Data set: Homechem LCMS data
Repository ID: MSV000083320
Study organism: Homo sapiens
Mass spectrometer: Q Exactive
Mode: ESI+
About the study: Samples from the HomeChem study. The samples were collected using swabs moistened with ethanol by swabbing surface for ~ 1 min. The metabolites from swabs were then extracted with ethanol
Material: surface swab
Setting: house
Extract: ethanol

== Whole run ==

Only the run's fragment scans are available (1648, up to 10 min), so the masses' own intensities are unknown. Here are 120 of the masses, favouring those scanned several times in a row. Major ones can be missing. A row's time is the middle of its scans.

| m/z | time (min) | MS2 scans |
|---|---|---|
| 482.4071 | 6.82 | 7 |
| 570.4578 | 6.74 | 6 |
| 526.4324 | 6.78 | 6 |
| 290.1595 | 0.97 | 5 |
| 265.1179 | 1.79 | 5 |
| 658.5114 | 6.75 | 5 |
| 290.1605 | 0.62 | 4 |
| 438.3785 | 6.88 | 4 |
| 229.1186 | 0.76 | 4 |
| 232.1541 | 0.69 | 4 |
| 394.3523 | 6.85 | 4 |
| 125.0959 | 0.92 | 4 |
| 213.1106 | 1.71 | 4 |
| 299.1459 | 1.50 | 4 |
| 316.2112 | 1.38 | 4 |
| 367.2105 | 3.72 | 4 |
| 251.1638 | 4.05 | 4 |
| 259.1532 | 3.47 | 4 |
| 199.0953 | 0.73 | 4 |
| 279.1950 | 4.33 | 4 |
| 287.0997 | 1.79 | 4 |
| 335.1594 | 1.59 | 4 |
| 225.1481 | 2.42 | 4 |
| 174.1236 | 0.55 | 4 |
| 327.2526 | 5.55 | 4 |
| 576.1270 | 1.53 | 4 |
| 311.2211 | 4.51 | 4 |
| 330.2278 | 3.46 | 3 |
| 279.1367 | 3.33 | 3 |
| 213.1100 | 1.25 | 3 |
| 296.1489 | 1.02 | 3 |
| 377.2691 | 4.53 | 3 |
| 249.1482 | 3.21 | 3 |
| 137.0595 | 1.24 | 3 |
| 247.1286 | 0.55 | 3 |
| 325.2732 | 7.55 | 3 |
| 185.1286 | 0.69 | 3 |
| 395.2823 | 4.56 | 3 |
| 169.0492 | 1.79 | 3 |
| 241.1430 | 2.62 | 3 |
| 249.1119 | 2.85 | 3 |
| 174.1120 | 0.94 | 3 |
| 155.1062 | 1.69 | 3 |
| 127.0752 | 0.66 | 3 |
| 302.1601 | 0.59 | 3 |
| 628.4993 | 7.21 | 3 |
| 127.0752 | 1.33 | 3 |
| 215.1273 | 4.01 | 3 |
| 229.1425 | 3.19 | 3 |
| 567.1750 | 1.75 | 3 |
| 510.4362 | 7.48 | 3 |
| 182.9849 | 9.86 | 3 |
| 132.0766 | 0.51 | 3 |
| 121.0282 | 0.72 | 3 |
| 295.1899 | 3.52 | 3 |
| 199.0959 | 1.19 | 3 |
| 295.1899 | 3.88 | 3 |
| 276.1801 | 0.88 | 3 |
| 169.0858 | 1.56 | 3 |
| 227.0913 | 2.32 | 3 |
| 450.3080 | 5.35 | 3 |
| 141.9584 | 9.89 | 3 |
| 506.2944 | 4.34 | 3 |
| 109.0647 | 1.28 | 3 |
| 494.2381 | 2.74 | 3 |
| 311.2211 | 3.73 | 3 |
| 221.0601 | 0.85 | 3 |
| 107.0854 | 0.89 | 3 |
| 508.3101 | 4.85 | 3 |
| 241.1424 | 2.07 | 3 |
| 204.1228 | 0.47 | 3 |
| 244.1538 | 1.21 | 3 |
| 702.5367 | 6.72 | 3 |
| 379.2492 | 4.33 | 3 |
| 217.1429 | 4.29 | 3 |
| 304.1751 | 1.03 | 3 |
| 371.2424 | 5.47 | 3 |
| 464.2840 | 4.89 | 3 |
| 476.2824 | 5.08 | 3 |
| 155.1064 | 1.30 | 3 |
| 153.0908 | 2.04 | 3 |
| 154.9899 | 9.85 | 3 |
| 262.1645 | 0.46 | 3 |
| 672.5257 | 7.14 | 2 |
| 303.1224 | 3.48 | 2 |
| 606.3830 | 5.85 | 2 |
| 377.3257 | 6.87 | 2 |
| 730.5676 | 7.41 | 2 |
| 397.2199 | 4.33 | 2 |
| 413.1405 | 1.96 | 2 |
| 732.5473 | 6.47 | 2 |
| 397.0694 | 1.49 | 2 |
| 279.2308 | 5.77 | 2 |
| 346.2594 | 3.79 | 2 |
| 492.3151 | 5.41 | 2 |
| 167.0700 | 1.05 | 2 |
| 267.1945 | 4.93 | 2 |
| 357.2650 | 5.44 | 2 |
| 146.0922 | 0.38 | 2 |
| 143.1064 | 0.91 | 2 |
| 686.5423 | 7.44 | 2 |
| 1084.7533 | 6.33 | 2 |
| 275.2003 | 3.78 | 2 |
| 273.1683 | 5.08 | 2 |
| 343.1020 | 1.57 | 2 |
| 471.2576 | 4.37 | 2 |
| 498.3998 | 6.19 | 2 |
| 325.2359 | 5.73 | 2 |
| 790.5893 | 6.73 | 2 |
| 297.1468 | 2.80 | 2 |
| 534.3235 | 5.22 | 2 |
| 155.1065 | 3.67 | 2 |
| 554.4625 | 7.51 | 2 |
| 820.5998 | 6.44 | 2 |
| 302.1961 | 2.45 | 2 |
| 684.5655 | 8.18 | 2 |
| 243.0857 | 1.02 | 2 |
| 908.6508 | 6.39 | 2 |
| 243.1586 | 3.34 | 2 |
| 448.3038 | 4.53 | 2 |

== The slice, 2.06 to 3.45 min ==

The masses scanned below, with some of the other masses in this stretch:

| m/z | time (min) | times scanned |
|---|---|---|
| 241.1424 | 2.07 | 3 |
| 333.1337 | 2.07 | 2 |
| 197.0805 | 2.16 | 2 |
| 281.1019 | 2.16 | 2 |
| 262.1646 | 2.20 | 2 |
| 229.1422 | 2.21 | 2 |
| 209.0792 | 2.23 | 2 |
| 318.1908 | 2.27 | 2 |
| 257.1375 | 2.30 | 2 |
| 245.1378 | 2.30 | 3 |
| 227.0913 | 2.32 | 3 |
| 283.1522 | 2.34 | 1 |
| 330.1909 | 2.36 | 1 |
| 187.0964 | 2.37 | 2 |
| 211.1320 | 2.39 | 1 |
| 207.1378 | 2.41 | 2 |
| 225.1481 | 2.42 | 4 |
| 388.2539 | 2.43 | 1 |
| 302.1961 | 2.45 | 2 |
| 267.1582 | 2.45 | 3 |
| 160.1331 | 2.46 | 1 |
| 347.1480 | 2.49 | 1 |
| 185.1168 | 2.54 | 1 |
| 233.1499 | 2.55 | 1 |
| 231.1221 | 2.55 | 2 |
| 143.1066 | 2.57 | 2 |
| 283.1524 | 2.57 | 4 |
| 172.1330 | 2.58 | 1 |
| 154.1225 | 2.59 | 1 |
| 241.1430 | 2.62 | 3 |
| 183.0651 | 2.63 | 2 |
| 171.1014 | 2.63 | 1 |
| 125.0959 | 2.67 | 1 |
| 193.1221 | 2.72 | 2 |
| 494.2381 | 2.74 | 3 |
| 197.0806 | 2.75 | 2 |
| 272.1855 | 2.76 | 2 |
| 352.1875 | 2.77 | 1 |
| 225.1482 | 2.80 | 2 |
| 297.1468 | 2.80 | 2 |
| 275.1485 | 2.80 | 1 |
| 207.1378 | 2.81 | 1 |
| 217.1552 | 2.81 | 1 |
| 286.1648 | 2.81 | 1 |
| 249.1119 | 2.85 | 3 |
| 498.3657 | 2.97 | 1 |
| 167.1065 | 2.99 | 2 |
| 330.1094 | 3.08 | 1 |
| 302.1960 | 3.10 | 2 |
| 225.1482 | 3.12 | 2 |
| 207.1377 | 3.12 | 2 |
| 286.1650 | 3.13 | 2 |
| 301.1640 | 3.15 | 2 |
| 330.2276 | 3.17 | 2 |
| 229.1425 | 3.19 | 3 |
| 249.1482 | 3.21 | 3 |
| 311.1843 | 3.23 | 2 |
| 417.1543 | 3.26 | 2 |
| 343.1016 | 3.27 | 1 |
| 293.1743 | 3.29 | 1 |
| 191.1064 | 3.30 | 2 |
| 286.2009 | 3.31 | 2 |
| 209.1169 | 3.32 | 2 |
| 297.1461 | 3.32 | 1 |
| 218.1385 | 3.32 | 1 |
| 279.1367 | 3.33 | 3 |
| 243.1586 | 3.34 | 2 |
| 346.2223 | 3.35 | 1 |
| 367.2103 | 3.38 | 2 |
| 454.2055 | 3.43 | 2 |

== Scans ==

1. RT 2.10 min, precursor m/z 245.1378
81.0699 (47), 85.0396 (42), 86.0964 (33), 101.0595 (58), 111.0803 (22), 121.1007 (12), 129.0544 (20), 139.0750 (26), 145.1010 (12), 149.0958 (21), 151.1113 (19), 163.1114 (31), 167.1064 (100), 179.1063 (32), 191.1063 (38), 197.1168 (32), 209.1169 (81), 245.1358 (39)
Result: Neutral losses: 2 H2O to 209.1169, 3 H2O to 191.1063. By mass alone: 129.0544 C6H9O3+, 121.1007 C9H13+, 111.0803 C7H11O+, 101.0595 C5H9O2+, 86.0964 C5H12N+, 85.0396 C3H5N2O+, 81.0699 C6H9+. Possible markers: 86.0964 (leucine or isoleucine immonium).

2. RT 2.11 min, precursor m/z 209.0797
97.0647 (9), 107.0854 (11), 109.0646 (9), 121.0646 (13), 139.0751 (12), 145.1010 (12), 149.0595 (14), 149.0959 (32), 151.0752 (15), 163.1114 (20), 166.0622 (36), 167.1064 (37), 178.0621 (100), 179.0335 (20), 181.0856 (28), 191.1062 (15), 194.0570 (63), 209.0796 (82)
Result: Ion formula probably C11H13O4+. (p = 0.88).
Assigned peaks: m/z 209.0796 C11H13O4+ (precursor) | m/z 194.0570 C10H10O4+• | m/z 181.0856 C10H13O3+ (CO lost) | m/z 179.0335 C9H7O4+ (C2H6 lost) | m/z 178.0621 C10H10O3+• | m/z 166.0622 C9H10O3+• | m/z 151.0752 C9H11O2+ (C2H2O2 lost) | m/z 149.0595 C9H9O2+ (C2H4O2 lost) | m/z 139.0751 C8H11O2+ (C3H2O2 lost) | m/z 121.0646 C8H9O+ (C3H4O3 lost) | m/z 109.0646 C7H9O+ | m/z 107.0854 C8H11+ | m/z 97.0647 C6H9O+

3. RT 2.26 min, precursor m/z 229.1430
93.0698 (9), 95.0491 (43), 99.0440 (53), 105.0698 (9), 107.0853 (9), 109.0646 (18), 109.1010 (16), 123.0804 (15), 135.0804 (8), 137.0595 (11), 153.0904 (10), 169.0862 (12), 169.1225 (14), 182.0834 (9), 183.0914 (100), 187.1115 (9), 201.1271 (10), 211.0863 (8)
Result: C12H21O4+; most likely C12H20O4 as [M+H]+. No structure assigned. (p = 0.79).
Assigned peaks: m/z 169.1225 C10H17O2+ (C2H4O2 lost) | m/z 169.0862 C9H13O3+ (C3H8O lost) | m/z 153.0904 C9H13O2+ (C3H8O2 lost) | m/z 135.0804 C9H11O+ | m/z 123.0804 C8H11O+ | m/z 109.1010 C8H13+ | m/z 109.0646 C7H9O+ | m/z 107.0853 C8H11+ | m/z 105.0698 C8H9+ | m/z 99.0440 C5H7O2+ | m/z 95.0491 C6H7O+ | m/z 93.0698 C7H9+

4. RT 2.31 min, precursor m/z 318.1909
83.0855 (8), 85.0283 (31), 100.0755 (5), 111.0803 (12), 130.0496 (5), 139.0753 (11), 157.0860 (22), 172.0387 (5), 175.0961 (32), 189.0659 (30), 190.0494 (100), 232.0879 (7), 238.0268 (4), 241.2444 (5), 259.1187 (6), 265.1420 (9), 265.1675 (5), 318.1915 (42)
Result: Ion formula probably C15H28NO6+.

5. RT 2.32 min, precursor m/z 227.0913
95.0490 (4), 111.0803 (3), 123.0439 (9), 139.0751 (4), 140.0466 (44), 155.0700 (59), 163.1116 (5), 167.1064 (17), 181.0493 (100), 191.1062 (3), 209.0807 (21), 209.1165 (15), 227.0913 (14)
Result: [M+H]+ of C11H14O5; a weak lead is COc1cc(C(=O)CCO)cc(OC)c1O or something close to it. (p = 0.50).
Assigned peaks: m/z 227.0913 C11H15O5+ (precursor) | m/z 209.0807 C11H13O4+ (H2O lost) | m/z 181.0493 C9H9O4+ (C2H6O lost) | m/z 155.0700 C8H11O3+ (C3H4O2 lost) | m/z 140.0466 C7H8O3+• | m/z 123.0439 C7H7O2+
Possible structures for C11H14O5 [M+H]+ (probability): COc1cc(C(=O)CCO)cc(OC)c1O 0.40 | none of these 0.60

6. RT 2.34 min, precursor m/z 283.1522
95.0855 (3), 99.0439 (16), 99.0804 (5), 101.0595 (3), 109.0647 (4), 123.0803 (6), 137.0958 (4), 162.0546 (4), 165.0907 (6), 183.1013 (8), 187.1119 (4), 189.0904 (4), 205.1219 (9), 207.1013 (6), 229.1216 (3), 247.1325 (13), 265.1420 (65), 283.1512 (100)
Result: Ion formula probably C13H24NaO5+. This scan alone may not settle the call.

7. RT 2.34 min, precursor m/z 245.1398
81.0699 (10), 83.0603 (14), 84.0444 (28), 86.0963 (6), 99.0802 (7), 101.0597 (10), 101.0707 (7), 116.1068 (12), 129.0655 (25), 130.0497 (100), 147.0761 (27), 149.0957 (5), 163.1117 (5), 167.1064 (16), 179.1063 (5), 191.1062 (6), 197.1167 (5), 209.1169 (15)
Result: By mass alone: 116.1068 C6H14NO+, 101.0707 C4H9N2O+, 101.0597 C5H9O2+, 99.0802 C6H11O+, 86.0963 C5H12N+, 84.0444 C4H6NO+, 83.0603 C4H7N2+, 81.0699 C6H9+. Possible markers: 84.0444 (glutamate or glutamine fragment).

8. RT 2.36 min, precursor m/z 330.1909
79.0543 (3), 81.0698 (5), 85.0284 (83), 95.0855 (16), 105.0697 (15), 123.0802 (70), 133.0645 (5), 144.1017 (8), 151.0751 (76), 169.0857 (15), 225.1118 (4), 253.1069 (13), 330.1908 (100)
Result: Lipid: CAR 9:2;O2 (C16H27NO6, [M+H]+). The places of the oxygens and of any double bond are not determined.
Assigned peaks: m/z 330.1908 C16H28NO6+ (precursor) | m/z 253.1069 C13H17O5+ | m/z 225.1118 C12H17O4+ | m/z 169.0857 C9H13O3+ | m/z 151.0751 C9H11O2+ | m/z 144.1017 C7H14NO2+ | m/z 133.0645 C9H9O+ | m/z 123.0802 C8H11O+ | m/z 105.0697 C8H9+ | m/z 95.0855 C7H11+ | m/z 85.0284 C4H5O2+ | m/z 81.0698 C6H9+

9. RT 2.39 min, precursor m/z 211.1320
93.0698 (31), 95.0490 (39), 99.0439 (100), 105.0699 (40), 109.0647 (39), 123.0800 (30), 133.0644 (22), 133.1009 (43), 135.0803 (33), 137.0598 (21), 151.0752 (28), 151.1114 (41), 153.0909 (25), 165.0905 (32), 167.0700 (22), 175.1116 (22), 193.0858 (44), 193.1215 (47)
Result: C12H19O3+; most likely C12H18O3 as [M+H]+. No structure assigned. (p = 0.78).
Assigned peaks: m/z 193.1215 C12H17O2+ (H2O lost) | m/z 175.1116 C12H15O+ (2 H2O lost) | m/z 167.0700 C9H11O3+ (C3H8 lost) | m/z 165.0905 C10H13O2+ (C2H6O lost) | m/z 153.0909 C9H13O2+ (C3H6O lost) | m/z 151.1114 C10H15O+ (C2H4O2 lost) | m/z 151.0752 C9H11O2+ (C3H8O lost) | m/z 137.0598 C8H9O2+ (C4H10O lost) | m/z 135.0803 C9H11O+ (C3H8O2 lost) | m/z 133.1009 C10H13+ (C2H6O3 lost) | m/z 133.0644 C9H9O+ | m/z 123.0800 C8H11O+ (C4H8O2 lost) | m/z 109.0647 C7H9O+ | m/z 105.0699 C8H9+ | m/z 99.0439 C5H7O2+ | m/z 95.0490 C6H7O+ | m/z 93.0698 C7H9+

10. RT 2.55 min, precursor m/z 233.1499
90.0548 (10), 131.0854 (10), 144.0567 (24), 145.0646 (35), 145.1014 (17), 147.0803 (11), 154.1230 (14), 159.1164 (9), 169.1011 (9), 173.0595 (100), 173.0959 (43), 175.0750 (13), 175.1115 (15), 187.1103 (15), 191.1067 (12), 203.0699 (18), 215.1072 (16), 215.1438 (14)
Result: Ion formula probably C10H21N2O4+. This ion alone may not settle the call. Much of the strong signal is not assigned to this ion.

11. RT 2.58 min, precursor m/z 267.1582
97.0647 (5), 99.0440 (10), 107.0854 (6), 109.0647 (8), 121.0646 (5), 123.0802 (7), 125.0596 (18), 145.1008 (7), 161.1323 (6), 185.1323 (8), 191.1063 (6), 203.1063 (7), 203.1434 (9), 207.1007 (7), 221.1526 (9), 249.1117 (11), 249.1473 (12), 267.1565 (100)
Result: Neutral losses: H2O to 249.1473, CH2O2 to 221.1526, CH2O2 + H2O to 203.1434. By mass alone: 161.1323 C12H17+, 145.1008 C11H13+, 125.0596 C7H9O2+, 123.0802 C8H11O+, 121.0646 C8H9O+, 109.0647 C7H9O+, 107.0854 C8H11+, 99.0440 C5H7O2+, 97.0647 C6H9O+.

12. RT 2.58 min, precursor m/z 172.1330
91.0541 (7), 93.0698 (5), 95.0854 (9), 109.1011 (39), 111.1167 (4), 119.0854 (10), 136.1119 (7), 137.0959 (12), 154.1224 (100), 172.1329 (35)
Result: Putatively gabapentin (C9H17NO2, [M+H]+): C(N)C1(CC(=O)O)CCCCC1.
Assigned peaks: m/z 172.1329 C9H18NO2+ (precursor) | m/z 154.1224 C9H16NO+ (H2O lost) | m/z 137.0959 C9H13O+ (H2O + NH3 lost) | m/z 136.1119 C9H14N+ (2 H2O lost) | m/z 119.0854 C9H11+ (2 H2O + NH3 lost) | m/z 109.1011 C8H13+ (CH5NO2 lost) | m/z 95.0854 C7H11+ (C2H7NO2 lost) | m/z 93.0698 C7H9+ | m/z 91.0541 C7H7+

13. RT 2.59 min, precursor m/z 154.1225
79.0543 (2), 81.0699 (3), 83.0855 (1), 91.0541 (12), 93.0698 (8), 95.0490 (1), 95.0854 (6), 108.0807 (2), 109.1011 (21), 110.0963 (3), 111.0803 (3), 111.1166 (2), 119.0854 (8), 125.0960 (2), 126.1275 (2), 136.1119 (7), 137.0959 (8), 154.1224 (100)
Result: Comes out with scan 12, and together they fit one molecule, C9H17NO2, as [M+H]+ there and [M+H-H2O]+ here. So this ion is probably C9H16NO+.
Assigned peaks: m/z 154.1224 C9H16NO+ (precursor) | m/z 137.0959 C9H13O+ (NH3 lost) | m/z 136.1119 C9H14N+ (H2O lost) | m/z 126.1275 C8H16N+ (CO lost) | m/z 119.0854 C9H11+ (H2O + NH3 lost) | m/z 111.1166 C8H15+ (HNCO lost) | m/z 111.0803 C7H11O+ (C2H5N lost) | m/z 110.0963 C7H12N+ (C2H4O lost) | m/z 109.1011 C8H13+ (CH3NO lost) | m/z 108.0807 C7H10N+ (C2H6O lost) | m/z 95.0854 C7H11+ (C2H5NO lost) | m/z 95.0490 C6H7O+ (C3H9N lost) | m/z 93.0698 C7H9+ (C2H7NO lost) | m/z 91.0541 C7H7+ | m/z 83.0855 C6H11+ (C3H5NO lost) | m/z 81.0699 C6H9+ (C3H7NO lost) | m/z 79.0543 C6H7+ (C3H9NO lost)

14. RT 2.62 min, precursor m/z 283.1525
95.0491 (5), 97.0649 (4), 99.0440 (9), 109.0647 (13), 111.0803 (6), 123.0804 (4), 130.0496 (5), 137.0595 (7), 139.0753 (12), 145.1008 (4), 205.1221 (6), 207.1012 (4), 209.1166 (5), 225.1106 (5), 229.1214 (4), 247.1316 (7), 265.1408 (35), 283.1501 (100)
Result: Neutral losses: H2O to 265.1408, 2 H2O to 247.1316, 3 H2O to 229.1214. By mass alone: 145.1008 C11H13+, 123.0804 C8H11O+, 111.0803 C7H11O+, 109.0647 C7H9O+, 99.0440 C5H7O2+, 97.0649 C6H9O+, 95.0491 C6H7O+.

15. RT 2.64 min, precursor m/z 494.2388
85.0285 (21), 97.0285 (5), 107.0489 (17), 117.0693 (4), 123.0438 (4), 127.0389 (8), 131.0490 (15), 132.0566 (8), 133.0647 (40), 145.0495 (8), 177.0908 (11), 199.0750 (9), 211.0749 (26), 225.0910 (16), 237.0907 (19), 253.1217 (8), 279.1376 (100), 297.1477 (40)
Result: C25H36NO9+; most likely C25H32O9 as [M+NH4]+. No structure assigned. (p = 0.99).
Assigned peaks: m/z 297.1477 C19H21O3+ | m/z 253.1217 C17H17O2+ | m/z 237.0907 C16H13O2+ | m/z 225.0910 C15H13O2+ | m/z 211.0749 C14H11O2+ | m/z 199.0750 C13H11O2+ | m/z 177.0908 C11H13O2+ | m/z 145.0495 C6H9O4+ | m/z 133.0647 C9H9O+ | m/z 131.0490 C9H7O+ | m/z 127.0389 C6H7O3+ | m/z 107.0489 C7H7O+ | m/z 97.0285 C5H5O2+ | m/z 85.0285 C4H5O2+
Possible structures for C25H32O9 [M+NH4]+ (probability): OCC1OC(Oc2ccc3cc2Oc2ccc(cc2)CCC(O)CC(O)CC3)C(O)C(O)C1O (in silico) 0.10 | none of these 0.90

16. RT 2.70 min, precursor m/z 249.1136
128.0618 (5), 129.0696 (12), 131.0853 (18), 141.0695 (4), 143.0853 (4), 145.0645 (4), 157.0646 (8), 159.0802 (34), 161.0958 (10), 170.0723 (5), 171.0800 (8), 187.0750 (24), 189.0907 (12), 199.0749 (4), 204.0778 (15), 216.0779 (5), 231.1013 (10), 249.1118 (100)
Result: By mass alone: 143.0853 C11H11+, 141.0695 C11H9+, 131.0853 C10H11+, 129.0696 C10H9+.

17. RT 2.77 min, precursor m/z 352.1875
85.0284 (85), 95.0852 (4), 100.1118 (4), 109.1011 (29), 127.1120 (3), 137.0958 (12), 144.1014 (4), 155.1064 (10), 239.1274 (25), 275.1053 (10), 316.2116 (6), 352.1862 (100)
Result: By mass alone: 155.1064 C9H15O2+, 137.0958 C9H13O+, 109.1011 C8H13+, 95.0852 C7H11+, 85.0284 C4H5O2+.

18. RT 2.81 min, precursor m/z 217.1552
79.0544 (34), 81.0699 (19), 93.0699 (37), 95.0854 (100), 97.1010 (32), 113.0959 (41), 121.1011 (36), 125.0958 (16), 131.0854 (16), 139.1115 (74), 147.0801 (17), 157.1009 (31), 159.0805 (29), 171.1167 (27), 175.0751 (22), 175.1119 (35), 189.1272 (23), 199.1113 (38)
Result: Ion formula probably C10H21N2O3+. This scan alone may not settle the call. (p = 0.65).
Assigned peaks: m/z 139.1115 C9H15O+ (CH6N2O2 lost) | m/z 121.1011 C9H13+ | m/z 113.0959 C7H13O+ | m/z 97.1010 C7H13+ | m/z 95.0854 C7H11+ | m/z 93.0699 C7H9+ | m/z 81.0699 C6H9+ | m/z 79.0544 C6H7+

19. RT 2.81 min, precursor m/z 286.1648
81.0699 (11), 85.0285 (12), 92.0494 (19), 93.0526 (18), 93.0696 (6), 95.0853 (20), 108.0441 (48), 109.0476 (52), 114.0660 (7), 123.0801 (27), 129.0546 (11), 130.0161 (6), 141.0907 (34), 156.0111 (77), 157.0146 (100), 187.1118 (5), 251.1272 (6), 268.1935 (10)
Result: Ion formula probably C14H24NO5+.

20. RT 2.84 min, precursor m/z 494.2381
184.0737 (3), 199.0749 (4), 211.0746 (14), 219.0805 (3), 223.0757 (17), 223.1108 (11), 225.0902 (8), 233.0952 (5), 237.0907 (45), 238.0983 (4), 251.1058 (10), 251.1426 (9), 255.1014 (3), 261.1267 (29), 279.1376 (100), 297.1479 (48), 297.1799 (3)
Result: Ion formula C25H36NO9+; adduct and structure open. (p = 1.00).
Assigned peaks: m/z 297.1479 C19H21O3+ | m/z 261.1267 C19H17O+ | m/z 251.1426 C18H19O+ | m/z 251.1058 C17H15O2+ | m/z 237.0907 C16H13O2+ | m/z 233.0952 C17H13O+ | m/z 225.0902 C15H13O2+ | m/z 223.1108 C16H15O+ | m/z 223.0757 C15H11O2+ | m/z 211.0746 C14H11O2+ | m/z 199.0749 C13H11O2+

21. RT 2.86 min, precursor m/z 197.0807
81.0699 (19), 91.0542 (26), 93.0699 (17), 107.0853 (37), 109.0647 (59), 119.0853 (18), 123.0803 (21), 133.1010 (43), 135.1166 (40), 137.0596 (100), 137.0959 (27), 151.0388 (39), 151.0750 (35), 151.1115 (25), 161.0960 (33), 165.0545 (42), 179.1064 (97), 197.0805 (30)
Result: C10H13O4+; most likely C10H12O4 as [M+H]+. No structure assigned. (p = 0.73).
Assigned peaks: m/z 197.0805 C10H13O4+ (precursor) | m/z 165.0545 C9H9O3+ (CH4O lost) | m/z 151.0750 C9H11O2+ (CH2O2 lost) | m/z 151.0388 C8H7O3+ (C2H6O lost) | m/z 137.0596 C8H9O2+ (C2H4O2 lost) | m/z 123.0803 C8H11O+ (C2H2O3 lost) | m/z 119.0853 C9H11+ (CH2O4 lost) | m/z 109.0647 C7H9O+ (C3H4O3 lost) | m/z 107.0853 C8H11+ (C2H2O4 lost) | m/z 93.0699 C7H9+ | m/z 91.0542 C7H7+ | m/z 81.0699 C6H9+

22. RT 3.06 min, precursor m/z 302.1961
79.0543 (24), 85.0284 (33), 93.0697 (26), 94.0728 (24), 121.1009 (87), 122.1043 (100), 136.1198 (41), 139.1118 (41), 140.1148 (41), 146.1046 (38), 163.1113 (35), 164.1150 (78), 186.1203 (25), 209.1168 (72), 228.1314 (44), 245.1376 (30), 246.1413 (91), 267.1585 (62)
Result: Ion formula probably C15H28NO5+. (p = 0.61).
Assigned peaks: m/z 267.1585 C15H23O4+ (H2O + NH3 lost) | m/z 245.1376 C12H21O5+ (C3H7N lost) | m/z 209.1168 C12H17O3+ | m/z 163.1113 C11H15O+ | m/z 139.1118 C9H15O+ | m/z 121.1009 C9H13+ | m/z 93.0697 C7H9+ | m/z 85.0284 C4H5O2+ | m/z 79.0543 C6H7+

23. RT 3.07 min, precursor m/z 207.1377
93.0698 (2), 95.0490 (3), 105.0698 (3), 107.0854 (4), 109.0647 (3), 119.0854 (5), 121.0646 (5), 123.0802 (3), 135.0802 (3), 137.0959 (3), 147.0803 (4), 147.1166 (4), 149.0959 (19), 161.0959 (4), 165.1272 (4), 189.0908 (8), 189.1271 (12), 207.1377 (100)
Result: C13H19O2+; most likely C13H18O2 as [M+H]+. No structure assigned. (p = 0.80).
Assigned peaks: m/z 207.1377 C13H19O2+ (precursor) | m/z 189.1271 C13H17O+ (H2O lost) | m/z 165.1272 C11H17O+ (C2H2O lost) | m/z 161.0959 C11H13O+ (C2H6O lost) | m/z 149.0959 C10H13O+ (C3H6O lost) | m/z 147.1166 C11H15+ (C2H4O2 lost) | m/z 147.0803 C10H11O+ (C3H8O lost) | m/z 137.0959 C9H13O+ (C4H6O lost) | m/z 135.0802 C9H11O+ (C4H8O lost) | m/z 123.0802 C8H11O+ (C5H8O lost) | m/z 121.0646 C8H9O+ (C5H10O lost) | m/z 119.0854 C9H11+ (C4H8O2 lost) | m/z 109.0647 C7H9O+ (C6H10O lost) | m/z 107.0854 C8H11+ | m/z 105.0698 C8H9+ | m/z 95.0490 C6H7O+ | m/z 93.0698 C7H9+
Possible structures for C13H18O2 [M+H]+ (probability): 4-Oxo-b-ionone, CC(=O)C=CC1=C(C)C(=O)CCC1(C)C 0.07 | CC1=CCC2(O1)C(C)=CC(=O)CC2(C)C 0.06 | 3,5,5-trimethyl-4-[(E)-3-oxobut-1-enyl]cyclohex-3-en-1-one, CC(=O)C=CC1=C(C)CC(=O)CC1(C)C 0.05 | none of these 0.82

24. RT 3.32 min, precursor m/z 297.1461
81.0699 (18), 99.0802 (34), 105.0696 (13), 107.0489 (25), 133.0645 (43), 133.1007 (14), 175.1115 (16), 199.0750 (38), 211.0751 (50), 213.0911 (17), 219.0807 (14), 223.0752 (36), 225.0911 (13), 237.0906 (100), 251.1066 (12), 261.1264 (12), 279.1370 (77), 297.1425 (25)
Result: C19H21O3+; most likely C19H20O3 as [M+H]+. No structure assigned. (p = 0.99).
Assigned peaks: m/z 279.1370 C19H19O2+ (H2O lost) | m/z 261.1264 C19H17O+ (2 H2O lost) | m/z 251.1066 C17H15O2+ (C2H6O lost) | m/z 237.0906 C16H13O2+ (C3H8O lost) | m/z 225.0911 C15H13O2+ (C4H8O lost) | m/z 223.0752 C15H11O2+ (C4H10O lost) | m/z 219.0807 C16H11O+ | m/z 213.0911 C14H13O2+ (C5H8O lost) | m/z 211.0751 C14H11O2+ (C5H10O lost) | m/z 199.0750 C13H11O2+ (C6H10O lost) | m/z 175.1115 C12H15O+ | m/z 133.1007 C10H13+ | m/z 133.0645 C9H9O+ | m/z 107.0489 C7H7O+ | m/z 105.0696 C8H9+ | m/z 99.0802 C6H11O+ | m/z 81.0699 C6H9+

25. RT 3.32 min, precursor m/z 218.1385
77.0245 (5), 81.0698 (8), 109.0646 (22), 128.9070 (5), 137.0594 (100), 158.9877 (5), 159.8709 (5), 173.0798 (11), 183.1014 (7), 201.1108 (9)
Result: C10H20NO4+; most likely C10H16O4 as [M+NH4]+. No structure assigned. (p = 0.95).
Assigned peaks: m/z 183.1014 C10H15O3+ (H2O + NH3 lost) | m/z 173.0798 C8H13O4+ (C2H7N lost) | m/z 137.0594 C8H9O2+ | m/z 109.0646 C7H9O+ | m/z 81.0698 C6H9+
Possible structures for C10H16O4 [M+NH4]+ (probability): ethyl 2-(1-hydroxy-4-oxocyclohexyl)acetate, CCOC(=O)CC1(O)CCC(=O)CC1 0.17 | ethyl 4-(5-oxooxolan-2-yl)butanoate, CCOC(=O)CCCC1CCC(=O)O1 0.03 | none of these 0.80

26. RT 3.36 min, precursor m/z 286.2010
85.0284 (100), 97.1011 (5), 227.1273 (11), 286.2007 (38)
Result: Ion formula C15H28NO4+; adduct and structure open. (p = 1.00).
Assigned peaks: m/z 286.2007 C15H28NO4+ (precursor) | m/z 227.1273 C12H19O4+ (C3H9N lost) | m/z 97.1011 C7H13+ | m/z 85.0284 C4H5O2+

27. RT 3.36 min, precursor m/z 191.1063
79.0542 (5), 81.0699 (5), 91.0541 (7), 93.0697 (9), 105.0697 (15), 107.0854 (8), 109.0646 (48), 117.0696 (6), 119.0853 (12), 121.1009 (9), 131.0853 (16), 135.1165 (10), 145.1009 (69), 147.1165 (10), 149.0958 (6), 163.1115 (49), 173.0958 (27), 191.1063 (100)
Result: Ion formula C12H15O2+; adduct and structure open. (p = 1.00).
Assigned peaks: m/z 191.1063 C12H15O2+ (precursor) | m/z 173.0958 C12H13O+ (H2O lost) | m/z 163.1115 C11H15O+ (CO lost) | m/z 149.0958 C10H13O+ (C2H2O lost) | m/z 147.1165 C11H15+ (CO2 lost) | m/z 145.1009 C11H13+ (CH2O2 lost) | m/z 135.1165 C10H15+ (C2O2 lost) | m/z 131.0853 C10H11+ (C2H4O2 lost) | m/z 121.1009 C9H13+ (C3H2O2 lost) | m/z 119.0853 C9H11+ (C3H4O2 lost) | m/z 117.0696 C9H9+ (C3H6O2 lost) | m/z 109.0646 C7H9O+ (C5H6O lost) | m/z 107.0854 C8H11+ (C4H4O2 lost) | m/z 105.0697 C8H9+ (C4H6O2 lost) | m/z 93.0697 C7H9+ (C5H6O2 lost) | m/z 91.0541 C7H7+ | m/z 81.0699 C6H9+ | m/z 79.0542 C6H7+

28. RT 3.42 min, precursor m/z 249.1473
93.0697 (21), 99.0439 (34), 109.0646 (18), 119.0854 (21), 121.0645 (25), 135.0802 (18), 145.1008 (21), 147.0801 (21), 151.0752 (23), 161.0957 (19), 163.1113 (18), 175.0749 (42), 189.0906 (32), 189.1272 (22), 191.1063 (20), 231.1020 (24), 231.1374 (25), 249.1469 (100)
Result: Ion formula C15H21O3+; adduct and structure open. (p = 0.91).
Assigned peaks: m/z 249.1469 C15H21O3+ (precursor) | m/z 231.1374 C15H19O2+ (H2O lost) | m/z 191.1063 C12H15O2+ (C3H6O lost) | m/z 189.1272 C13H17O+ (C2H4O2 lost) | m/z 189.0906 C12H13O2+ (C3H8O lost) | m/z 175.0749 C11H11O2+ (C4H10O lost) | m/z 163.1113 C11H15O+ (C4H6O2 lost) | m/z 161.0957 C11H13O+ (C4H8O2 lost) | m/z 151.0752 C9H11O2+ (C6H10O lost) | m/z 147.0801 C10H11O+ | m/z 145.1008 C11H13+ | m/z 135.0802 C9H11O+ | m/z 121.0645 C8H9O+ | m/z 119.0854 C9H11+ | m/z 109.0646 C7H9O+ | m/z 99.0439 C5H7O2+ | m/z 93.0697 C7H9+

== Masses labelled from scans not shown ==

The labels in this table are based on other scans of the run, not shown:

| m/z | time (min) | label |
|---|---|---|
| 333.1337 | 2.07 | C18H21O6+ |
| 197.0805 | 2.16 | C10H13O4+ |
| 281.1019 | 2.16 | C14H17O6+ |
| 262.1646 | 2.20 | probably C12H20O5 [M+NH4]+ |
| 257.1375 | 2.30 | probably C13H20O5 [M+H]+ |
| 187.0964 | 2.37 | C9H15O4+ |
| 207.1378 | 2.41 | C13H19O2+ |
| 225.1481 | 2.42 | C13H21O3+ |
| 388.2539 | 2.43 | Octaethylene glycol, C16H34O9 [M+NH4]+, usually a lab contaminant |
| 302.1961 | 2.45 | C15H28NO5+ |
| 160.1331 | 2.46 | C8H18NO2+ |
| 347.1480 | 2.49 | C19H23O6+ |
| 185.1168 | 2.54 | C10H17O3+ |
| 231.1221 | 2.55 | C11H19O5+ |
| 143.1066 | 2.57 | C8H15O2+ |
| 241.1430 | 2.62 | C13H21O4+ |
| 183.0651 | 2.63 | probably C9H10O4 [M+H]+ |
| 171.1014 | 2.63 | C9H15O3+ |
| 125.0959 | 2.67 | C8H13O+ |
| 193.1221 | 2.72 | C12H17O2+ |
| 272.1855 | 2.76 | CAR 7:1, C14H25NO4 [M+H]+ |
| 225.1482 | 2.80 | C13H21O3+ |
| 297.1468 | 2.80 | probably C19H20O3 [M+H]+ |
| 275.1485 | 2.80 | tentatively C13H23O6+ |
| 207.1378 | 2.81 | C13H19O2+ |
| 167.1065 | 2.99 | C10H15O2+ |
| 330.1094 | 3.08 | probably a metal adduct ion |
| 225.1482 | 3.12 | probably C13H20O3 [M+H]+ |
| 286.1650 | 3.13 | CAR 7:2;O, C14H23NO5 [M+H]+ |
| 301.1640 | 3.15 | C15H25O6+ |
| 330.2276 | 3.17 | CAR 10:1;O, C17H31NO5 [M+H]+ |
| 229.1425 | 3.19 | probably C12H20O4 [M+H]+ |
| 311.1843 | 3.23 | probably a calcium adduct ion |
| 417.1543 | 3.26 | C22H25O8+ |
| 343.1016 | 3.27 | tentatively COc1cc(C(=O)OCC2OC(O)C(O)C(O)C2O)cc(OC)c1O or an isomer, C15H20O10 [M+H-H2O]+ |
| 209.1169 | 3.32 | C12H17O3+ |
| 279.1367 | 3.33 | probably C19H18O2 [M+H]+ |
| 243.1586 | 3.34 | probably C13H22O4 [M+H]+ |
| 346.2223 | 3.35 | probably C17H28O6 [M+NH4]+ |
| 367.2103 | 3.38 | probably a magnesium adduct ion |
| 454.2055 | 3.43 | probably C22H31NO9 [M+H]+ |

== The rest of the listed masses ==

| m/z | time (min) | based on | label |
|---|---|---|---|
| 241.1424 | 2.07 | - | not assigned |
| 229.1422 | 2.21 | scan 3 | probably C12H20O4 [M+H]+ |
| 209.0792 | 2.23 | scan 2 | tentatively C11H13O4+ |
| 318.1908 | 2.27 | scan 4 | tentatively C15H28NO6+ |
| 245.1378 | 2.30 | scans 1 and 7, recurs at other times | not assigned (perhaps background, or a peak's tail) |
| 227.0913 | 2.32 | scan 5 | tentatively COc1cc(C(=O)CCO)cc(OC)c1O or an isomer, C11H14O5 [M+H]+ |
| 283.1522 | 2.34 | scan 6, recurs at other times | tentatively C13H24NaO5+ (perhaps background, or a peak's tail) |
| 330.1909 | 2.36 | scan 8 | CAR 9:2;O2, C16H27NO6 [M+H]+ |
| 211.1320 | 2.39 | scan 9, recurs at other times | probably C12H18O3 [M+H]+ (perhaps background, or a peak's tail) |
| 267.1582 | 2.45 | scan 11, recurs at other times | not assigned (perhaps background, or a peak's tail) |
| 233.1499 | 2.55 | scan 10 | tentatively C10H21N2O4+ (the spectrum may be mixed) |
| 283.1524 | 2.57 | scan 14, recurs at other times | not assigned (perhaps background, or a peak's tail) |
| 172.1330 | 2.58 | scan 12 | putatively gabapentin, C9H17NO2 [M+H]+ |
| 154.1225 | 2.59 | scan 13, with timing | probably [M+H-H2O]+ of the molecule that gives 172.1330 (putatively gabapentin) |
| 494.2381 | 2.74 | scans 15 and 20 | probably C25H32O9 [M+NH4]+ |
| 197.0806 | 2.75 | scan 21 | probably C10H12O4 [M+H]+ |
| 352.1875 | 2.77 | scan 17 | not assigned |
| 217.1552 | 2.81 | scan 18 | tentatively C10H21N2O3+ |
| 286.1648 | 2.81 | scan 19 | tentatively C14H24NO5+ |
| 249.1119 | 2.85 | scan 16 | not assigned |
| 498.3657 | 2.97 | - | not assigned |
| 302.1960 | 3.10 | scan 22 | tentatively C15H28NO5+ |
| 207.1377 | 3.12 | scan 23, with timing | probably [M+H-H2O]+ of the molecule that gives 225.1482 (C13H20O3) |
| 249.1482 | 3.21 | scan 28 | C15H21O3+ |
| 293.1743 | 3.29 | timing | probably [M+H-2H2O]+ of the molecule that gives 346.2223 (C17H28O6) |
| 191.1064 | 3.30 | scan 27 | C12H15O2+ |
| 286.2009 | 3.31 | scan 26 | C15H28NO4+ |
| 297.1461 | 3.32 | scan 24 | probably C19H20O3 [M+H]+ |
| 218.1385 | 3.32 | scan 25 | probably C10H16O4 [M+NH4]+ |

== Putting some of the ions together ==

- At 2.58 min, 2 masses probably come from one molecule, putatively gabapentin (C9H17NO2): 172.1330 [M+H]+ and 154.1225 [M+H-H2O]+.
- At 3.12 min, 2 masses probably come from one molecule, C13H20O3: 225.1482 [M+H]+ and 207.1377 [M+H-H2O]+.
- At 3.35 min, 2 masses probably come from one molecule, C17H28O6: 346.2223 [M+NH4]+ and 293.1743 [M+H-2H2O]+.